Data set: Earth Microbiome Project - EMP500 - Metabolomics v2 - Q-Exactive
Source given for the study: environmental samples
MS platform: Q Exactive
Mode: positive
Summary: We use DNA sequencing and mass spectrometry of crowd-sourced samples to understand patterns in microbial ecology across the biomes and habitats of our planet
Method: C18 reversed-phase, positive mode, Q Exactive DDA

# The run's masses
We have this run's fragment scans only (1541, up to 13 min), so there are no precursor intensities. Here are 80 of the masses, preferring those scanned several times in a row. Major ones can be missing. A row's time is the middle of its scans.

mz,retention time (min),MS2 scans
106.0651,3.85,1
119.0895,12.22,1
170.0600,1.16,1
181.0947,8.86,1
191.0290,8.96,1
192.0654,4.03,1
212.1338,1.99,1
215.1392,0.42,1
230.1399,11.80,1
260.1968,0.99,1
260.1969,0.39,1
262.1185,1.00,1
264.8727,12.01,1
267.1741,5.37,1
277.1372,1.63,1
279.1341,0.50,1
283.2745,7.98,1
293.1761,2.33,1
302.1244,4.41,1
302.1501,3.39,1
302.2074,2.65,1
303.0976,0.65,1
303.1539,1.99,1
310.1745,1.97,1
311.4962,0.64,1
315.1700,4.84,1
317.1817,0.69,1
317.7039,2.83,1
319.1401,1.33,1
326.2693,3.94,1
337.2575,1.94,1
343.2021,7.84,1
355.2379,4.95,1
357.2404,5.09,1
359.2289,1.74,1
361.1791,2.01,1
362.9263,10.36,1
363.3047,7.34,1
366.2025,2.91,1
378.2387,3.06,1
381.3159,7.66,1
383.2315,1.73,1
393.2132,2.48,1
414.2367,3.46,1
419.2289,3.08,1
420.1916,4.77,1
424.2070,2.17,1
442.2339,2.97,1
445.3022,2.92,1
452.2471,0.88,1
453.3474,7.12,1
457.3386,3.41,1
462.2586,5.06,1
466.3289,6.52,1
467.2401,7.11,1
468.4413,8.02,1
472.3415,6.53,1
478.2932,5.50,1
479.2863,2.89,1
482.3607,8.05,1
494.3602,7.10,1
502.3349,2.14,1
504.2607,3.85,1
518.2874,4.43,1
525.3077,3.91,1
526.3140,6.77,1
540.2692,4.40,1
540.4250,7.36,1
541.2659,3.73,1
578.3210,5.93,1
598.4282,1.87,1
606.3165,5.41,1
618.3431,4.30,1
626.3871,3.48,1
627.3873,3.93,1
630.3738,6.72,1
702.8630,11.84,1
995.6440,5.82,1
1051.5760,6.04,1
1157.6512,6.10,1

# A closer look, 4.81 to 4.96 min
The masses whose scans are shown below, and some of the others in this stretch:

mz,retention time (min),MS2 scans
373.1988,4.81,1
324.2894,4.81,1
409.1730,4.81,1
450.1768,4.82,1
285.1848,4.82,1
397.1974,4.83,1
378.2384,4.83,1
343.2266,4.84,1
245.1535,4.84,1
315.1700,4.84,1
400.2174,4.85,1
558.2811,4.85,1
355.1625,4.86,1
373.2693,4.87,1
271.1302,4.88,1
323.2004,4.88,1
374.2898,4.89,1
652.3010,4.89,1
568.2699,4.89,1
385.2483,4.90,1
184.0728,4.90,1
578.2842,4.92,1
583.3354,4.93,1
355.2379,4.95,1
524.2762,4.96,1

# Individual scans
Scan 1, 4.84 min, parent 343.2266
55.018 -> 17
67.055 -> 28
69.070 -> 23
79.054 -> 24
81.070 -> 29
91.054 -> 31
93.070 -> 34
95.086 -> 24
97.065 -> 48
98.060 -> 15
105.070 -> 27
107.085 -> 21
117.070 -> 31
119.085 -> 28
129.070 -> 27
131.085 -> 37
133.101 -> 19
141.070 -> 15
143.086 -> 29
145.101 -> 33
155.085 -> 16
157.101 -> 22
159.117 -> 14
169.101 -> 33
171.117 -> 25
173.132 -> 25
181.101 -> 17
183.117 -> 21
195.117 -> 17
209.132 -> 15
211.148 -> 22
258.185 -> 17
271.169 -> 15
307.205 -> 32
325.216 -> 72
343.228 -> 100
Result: Ion formula C22H31O3+; adduct and structure open. Estimated probability 1.00.
Peak formulas, by exact mass:
  343.228 C22H31O3+ (precursor)
  325.216 C22H29O2+
  307.205 C22H27O+
  271.169 C18H23O2+
  211.148 C16H19+
  209.132 C16H17+
  195.117 C15H15+
  183.117 C14H15+
  181.101 C14H13+
  173.132 C13H17+
  171.117 C13H15+
  169.101 C13H13+
  159.117 C12H15+
  157.101 C12H13+
  155.085 C12H11+
  145.101 C11H13+
  143.086 C11H11+
  141.070 C11H9+
  133.101 C10H13+
  131.085 C10H11+
  129.070 C10H9+
  119.085 C9H11+
  117.070 C9H9+
  107.085 C8H11+
  105.070 C8H9+
  97.065 C6H9O+
  95.086 C7H11+
  93.070 C7H9+
  91.054 C7H7+
  81.070 C6H9+
  79.054 C6H7+
  69.070 C5H9+
  67.055 C5H7+
  55.018 C3H3O+

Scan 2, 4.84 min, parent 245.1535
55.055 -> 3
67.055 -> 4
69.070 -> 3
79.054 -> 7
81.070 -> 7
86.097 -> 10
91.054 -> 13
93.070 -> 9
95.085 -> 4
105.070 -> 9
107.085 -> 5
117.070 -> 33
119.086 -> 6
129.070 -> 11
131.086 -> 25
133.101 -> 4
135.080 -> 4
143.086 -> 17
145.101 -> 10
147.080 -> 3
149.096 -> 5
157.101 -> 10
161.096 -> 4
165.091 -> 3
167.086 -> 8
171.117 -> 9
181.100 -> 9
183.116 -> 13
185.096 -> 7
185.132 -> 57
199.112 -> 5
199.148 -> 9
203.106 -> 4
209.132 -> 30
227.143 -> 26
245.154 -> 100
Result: Mass differences fit H2O to 227.143, 2 H2O to 209.132, CH2O2 to 199.148, C2H4O2 to 185.132. By mass alone: 171.117 C13H15+, 157.101 C12H13+, 149.096 C10H13O+, 145.101 C11H13+, 143.086 C11H11+, 135.080 C9H11O+, 131.086 C10H11+, 129.070 C10H9+, 119.086 C9H11+, 117.070 C9H9+, 107.085 C8H11+, 105.070 C8H9+, 95.085 C7H11+, 93.070 C7H9+, 91.054 C7H7+, 86.097 C5H12N+, 81.070 C6H9+, 79.054 C6H7+, 69.070 C5H9+, 67.055 C5H7+, 55.055 C4H7+.

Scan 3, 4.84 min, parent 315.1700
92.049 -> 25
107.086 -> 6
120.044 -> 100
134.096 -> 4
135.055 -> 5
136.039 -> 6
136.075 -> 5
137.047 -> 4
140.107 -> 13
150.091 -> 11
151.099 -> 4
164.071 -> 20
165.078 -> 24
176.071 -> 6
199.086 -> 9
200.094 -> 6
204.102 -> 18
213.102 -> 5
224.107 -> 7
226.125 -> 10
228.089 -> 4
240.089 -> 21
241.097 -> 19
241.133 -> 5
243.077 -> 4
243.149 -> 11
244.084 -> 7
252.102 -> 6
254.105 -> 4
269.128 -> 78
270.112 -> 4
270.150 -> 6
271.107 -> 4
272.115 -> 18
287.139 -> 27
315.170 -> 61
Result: Ion formula probably C18H23N2O3+. Estimated probability 0.70.
Peak formulas, by exact mass:
  315.170 C18H23N2O3+ (precursor)
  287.139 C16H19N2O3+
  272.115 C15H16N2O3+•
  269.128 C16H17N2O2+
  252.102 C16H14NO2+
  243.149 C15H19N2O+
  243.077 C13H11N2O3+
  241.133 C15H17N2O+
  241.097 C14H13N2O2+
  240.089 C14H12N2O2+•
  224.107 C15H14NO+
  213.102 C13H13N2O+
  204.102 C12H14NO2+
  199.086 C12H11N2O+
  176.071 C10H10NO2+
  165.078 C9H11NO2+•
  164.071 C9H10NO2+
  150.091 C9H12NO+
  140.107 C8H14NO+
  136.075 C8H10NO+
  136.039 C7H6NO2+
  135.055 C7H7N2O+
  120.044 C7H6NO+
  107.086 C8H11+
  92.049 C6H6N+

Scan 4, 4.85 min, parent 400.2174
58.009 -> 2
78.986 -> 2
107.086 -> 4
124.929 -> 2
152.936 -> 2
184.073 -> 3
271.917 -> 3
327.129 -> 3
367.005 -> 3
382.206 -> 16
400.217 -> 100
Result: Ion formula probably C22H32NaO5+. What was isolated is the M+1 isotope of that ion.

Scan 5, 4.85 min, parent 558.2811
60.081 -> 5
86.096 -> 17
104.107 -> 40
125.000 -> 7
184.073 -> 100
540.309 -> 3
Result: By mass alone: 104.107 C5H14NO+, 86.096 C5H12N+. Tentative formulas, best first: C27H45NO9P+, score 0.21.

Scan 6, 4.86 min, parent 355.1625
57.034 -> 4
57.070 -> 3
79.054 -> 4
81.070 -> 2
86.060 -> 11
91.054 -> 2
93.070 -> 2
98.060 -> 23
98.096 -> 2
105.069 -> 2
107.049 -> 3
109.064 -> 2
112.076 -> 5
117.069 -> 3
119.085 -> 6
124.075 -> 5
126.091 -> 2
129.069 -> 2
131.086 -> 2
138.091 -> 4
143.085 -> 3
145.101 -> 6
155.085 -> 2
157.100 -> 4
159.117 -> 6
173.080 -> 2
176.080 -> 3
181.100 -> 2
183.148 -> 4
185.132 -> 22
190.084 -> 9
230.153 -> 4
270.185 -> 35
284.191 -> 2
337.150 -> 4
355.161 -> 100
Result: By mass alone: 159.117 C12H15+, 145.101 C11H13+, 126.091 C7H12NO+, 119.085 C9H11+, 112.076 C6H10NO+, 109.064 C7H9O+, 105.069 C8H9+, 98.096 C6H12N+, 98.060 C5H8NO+, 93.070 C7H9+, 91.054 C7H7+, 86.060 C4H8NO+, 79.054 C6H7+, 57.070 C4H9+, 57.034 C3H5O+.

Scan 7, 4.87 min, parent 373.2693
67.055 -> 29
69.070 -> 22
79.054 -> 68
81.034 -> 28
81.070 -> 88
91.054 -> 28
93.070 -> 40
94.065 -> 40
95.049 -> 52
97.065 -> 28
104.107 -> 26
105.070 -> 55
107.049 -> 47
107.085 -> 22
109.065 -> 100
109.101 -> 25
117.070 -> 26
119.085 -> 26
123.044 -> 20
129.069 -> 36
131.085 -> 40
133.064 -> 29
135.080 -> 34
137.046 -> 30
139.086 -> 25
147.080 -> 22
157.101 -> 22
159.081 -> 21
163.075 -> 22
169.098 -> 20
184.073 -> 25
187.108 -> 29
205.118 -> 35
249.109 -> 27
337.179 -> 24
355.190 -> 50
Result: Ion formula probably C19H37N2O5+. This ion alone may not settle the call. Estimated probability 0.53.
Peak formulas, by exact mass:
  205.118 C8H17N2O4+
  187.108 C8H15N2O3+
  163.075 C10H11O2+
  159.081 C11H11O+
  157.101 C12H13+
  147.080 C10H11O+
  139.086 C7H11N2O+
  135.080 C9H11O+
  133.064 C9H9O+
  131.085 C10H11+
  129.069 C10H9+
  123.044 C7H7O2+
  119.085 C9H11+
  117.070 C9H9+
  109.101 C8H13+
  109.065 C7H9O+
  107.085 C8H11+
  107.049 C7H7O+
  105.070 C8H9+
  104.107 C5H14NO+
  97.065 C6H9O+
  95.049 C6H7O+
  94.065 C6H8N+
  93.070 C7H9+
  91.054 C7H7+
  81.070 C6H9+
  81.034 C5H5O+
  79.054 C6H7+
  69.070 C5H9+
  67.055 C5H7+

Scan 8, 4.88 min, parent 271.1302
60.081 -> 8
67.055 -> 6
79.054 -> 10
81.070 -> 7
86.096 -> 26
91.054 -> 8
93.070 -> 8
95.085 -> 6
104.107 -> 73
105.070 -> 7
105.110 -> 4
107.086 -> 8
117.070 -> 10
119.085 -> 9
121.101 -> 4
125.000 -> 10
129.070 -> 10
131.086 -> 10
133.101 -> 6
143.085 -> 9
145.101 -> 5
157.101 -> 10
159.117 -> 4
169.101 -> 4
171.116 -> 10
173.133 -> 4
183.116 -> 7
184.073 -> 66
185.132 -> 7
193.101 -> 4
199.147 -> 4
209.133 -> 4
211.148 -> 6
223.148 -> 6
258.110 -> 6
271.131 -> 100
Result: By mass alone: 173.133 C13H17+, 171.116 C13H15+, 159.117 C12H15+, 157.101 C12H13+, 145.101 C11H13+, 143.085 C11H11+, 133.101 C10H13+, 131.086 C10H11+, 129.070 C10H9+, 121.101 C9H13+, 119.085 C9H11+, 117.070 C9H9+, 107.086 C8H11+, 105.070 C8H9+, 104.107 C5H14NO+, 95.085 C7H11+, 93.070 C7H9+, 91.054 C7H7+, 86.096 C5H12N+, 81.070 C6H9+, 79.054 C6H7+, 67.055 C5H7+, 60.081 C3H10N+.

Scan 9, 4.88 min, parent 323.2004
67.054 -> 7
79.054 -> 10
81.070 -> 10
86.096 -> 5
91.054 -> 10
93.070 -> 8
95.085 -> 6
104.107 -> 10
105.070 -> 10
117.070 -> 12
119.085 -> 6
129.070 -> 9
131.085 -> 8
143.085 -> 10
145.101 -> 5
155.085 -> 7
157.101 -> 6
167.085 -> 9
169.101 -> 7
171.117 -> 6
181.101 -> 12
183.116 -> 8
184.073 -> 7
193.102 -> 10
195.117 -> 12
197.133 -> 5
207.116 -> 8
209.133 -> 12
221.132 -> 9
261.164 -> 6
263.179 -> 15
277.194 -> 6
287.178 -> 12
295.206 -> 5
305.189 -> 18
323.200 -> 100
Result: Mass differences fit CO to 295.206, CH2O2 to 277.194, C2H4O2 to 263.179. By mass alone: 171.117 C13H15+, 169.101 C13H13+, 157.101 C12H13+, 155.085 C12H11+, 145.101 C11H13+, 143.085 C11H11+, 131.085 C10H11+, 129.070 C10H9+, 119.085 C9H11+, 117.070 C9H9+, 105.070 C8H9+, 104.107 C5H14NO+, 95.085 C7H11+, 93.070 C7H9+, 91.054 C7H7+, 86.096 C5H12N+, 81.070 C6H9+, 79.054 C6H7+, 67.054 C5H7+.

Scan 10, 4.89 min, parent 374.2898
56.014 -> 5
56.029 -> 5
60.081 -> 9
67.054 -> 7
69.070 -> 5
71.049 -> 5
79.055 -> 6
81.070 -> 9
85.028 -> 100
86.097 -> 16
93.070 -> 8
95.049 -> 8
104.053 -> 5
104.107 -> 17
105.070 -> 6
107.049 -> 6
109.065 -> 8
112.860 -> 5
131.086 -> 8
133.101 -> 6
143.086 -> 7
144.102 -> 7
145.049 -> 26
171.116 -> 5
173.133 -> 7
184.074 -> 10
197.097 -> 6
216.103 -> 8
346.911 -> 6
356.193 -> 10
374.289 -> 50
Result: Level 3: CAR 13:0;O | C20H39NO5 | [M+H]+. The places of the oxygens and of any double bond are not determined.
Peak formulas, by exact mass:
  374.289 C20H40NO5+ (precursor)
  173.133 C13H17+
  171.116 C13H15+
  145.049 C6H9O4+
  144.102 C7H14NO2+
  143.086 C11H11+
  133.101 C10H13+
  131.086 C10H11+
  109.065 C7H9O+
  107.049 C7H7O+
  105.070 C8H9+
  104.107 C5H14NO+
  95.049 C6H7O+
  93.070 C7H9+
  86.097 C5H12N+
  85.028 C4H5O2+
  81.070 C6H9+
  79.055 C6H7+
  71.049 C4H7O+
  69.070 C5H9+
  67.054 C5H7+
  60.081 C3H10N+

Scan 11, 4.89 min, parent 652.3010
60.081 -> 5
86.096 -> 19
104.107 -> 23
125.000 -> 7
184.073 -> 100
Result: By mass alone: 104.107 C5H14NO+, 86.096 C5H12N+.

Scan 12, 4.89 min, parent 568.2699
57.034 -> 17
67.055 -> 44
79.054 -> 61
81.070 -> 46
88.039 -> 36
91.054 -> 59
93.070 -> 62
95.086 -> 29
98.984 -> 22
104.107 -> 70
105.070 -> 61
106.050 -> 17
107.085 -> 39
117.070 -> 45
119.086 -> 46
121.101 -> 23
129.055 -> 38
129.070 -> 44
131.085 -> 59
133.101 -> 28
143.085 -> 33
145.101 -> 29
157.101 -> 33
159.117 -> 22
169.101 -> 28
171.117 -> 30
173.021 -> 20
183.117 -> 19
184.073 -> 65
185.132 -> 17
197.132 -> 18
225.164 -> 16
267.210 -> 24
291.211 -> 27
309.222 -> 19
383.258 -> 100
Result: Tentative formulas, best first: C35H38NO6+, score 0.60. If C35H38NO6+: assigned ions: 309.222 C22H29O+, 291.211 C22H27+, 267.210 C20H27+, 225.164 C17H21+, 197.132 C15H17+, 185.132 C14H17+, 183.117 C14H15+, 171.117 C13H15+, 169.101 C13H13+, 159.117 C12H15+, 157.101 C12H13+, 145.101 C11H13+, 143.085 C11H11+, 133.101 C10H13+, 131.085 C10H11+, 129.070 C10H9+, 129.055 C6H9O3+, 121.101 C9H13+, 119.086 C9H11+, 117.070 C9H9+, 107.085 C8H11+, 106.050 C3H8NO3+, 105.070 C8H9+, 104.107 C5H14NO+, 95.086 C7H11+, 93.070 C7H9+, 91.054 C7H7+, 88.039 C3H6NO2+, 81.070 C6H9+, 79.054 C6H7+, 67.055 C5H7+, 57.034 C3H5O+.

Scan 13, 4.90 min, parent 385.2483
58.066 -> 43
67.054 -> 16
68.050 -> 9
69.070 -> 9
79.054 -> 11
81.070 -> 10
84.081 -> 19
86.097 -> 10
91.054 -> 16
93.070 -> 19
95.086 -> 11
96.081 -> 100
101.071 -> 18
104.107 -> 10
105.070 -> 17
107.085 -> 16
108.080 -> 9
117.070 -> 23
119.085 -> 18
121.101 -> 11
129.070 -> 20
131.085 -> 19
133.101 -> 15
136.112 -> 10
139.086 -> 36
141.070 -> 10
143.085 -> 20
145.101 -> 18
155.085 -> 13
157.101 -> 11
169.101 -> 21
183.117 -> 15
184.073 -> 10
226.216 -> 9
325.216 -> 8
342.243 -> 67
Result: Mass differences fit HNCO to 342.243. Tentative formulas, best first: C23H33N2O3+, score 0.86. If right, neutral C23H32N2O3, [M+H]+. If C23H33N2O3+: peaks explained: 342.243 C22H32NO2+, 325.216 C22H29O2+, 226.216 C14H28NO+, 183.117 C14H15+, 169.101 C13H13+, 157.101 C12H13+, 155.085 C12H11+, 145.101 C11H13+, 143.085 C11H11+, 141.070 C11H9+, 139.086 C7H11N2O+, 136.112 C9H14N+, 133.101 C10H13+, 131.085 C10H11+, 129.070 C10H9+, 121.101 C9H13+, 119.085 C9H11+, 117.070 C9H9+, 108.080 C7H10N+, 107.085 C8H11+, 105.070 C8H9+, 104.107 C5H14NO+, 101.071 C4H9N2O+, 96.081 C6H10N+, 95.086 C7H11+, 93.070 C7H9+, 91.054 C7H7+, 86.097 C5H12N+, 84.081 C5H10N+, 81.070 C6H9+, 79.054 C6H7+, 69.070 C5H9+, 68.050 C4H6N+, 67.054 C5H7+, 58.066 C3H8N+.

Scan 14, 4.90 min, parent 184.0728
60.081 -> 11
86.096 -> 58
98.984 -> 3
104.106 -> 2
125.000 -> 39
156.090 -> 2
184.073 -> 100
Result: Ion formula C5H15NO4P+; adduct and structure open. Estimated probability 1.00.
Peak formulas, by exact mass:
  184.073 C5H15NO4P+ (precursor)
  125.000 C2H6O4P+
  98.984 H4O4P+
  86.096 C5H12N+
  60.081 C3H10N+

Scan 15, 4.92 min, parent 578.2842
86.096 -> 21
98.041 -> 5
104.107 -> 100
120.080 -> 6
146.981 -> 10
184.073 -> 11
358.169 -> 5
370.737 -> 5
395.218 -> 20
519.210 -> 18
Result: Ion formula C28H46NNaO8P+; adduct and structure open. This ion alone may not settle the call. Estimated probability 0.92.
Peak formulas, by exact mass:
  519.210 C25H37NaO8P+
  146.981 C2H5NaO4P+
  120.080 C8H10N+
  104.107 C5H14NO+
  86.096 C5H12N+

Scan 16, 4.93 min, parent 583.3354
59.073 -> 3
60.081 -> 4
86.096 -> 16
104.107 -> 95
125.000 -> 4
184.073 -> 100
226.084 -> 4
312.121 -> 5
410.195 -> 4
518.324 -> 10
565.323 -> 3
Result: By mass alone: 104.107 C5H14NO+, 86.096 C5H12N+. Tentative formulas, best first: C31H48N2NaO7+, score 0.48.

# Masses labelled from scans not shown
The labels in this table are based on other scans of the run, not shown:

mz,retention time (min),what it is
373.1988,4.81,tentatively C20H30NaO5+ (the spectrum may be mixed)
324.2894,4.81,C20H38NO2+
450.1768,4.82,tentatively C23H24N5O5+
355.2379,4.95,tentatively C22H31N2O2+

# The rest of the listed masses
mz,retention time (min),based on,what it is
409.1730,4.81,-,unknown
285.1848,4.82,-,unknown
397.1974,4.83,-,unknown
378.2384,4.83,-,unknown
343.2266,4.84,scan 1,C22H31O3+
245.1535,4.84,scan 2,unknown
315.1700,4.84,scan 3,tentatively C18H23N2O3+
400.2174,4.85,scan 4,perhaps an isotope peak of C22H32NaO5+
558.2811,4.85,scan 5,unknown
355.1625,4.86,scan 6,unknown
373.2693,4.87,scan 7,tentatively C19H37N2O5+
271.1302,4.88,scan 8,unknown
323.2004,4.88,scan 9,unknown
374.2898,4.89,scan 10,"CAR 13:0;O, C20H39NO5 [M+H]+"
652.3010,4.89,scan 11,unknown
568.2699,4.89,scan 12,unknown
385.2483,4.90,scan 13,unknown
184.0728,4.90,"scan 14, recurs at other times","C5H15NO4P+ (perhaps background, or a peak's tail)"
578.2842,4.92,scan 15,probably C28H46NNaO8P+
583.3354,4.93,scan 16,unknown
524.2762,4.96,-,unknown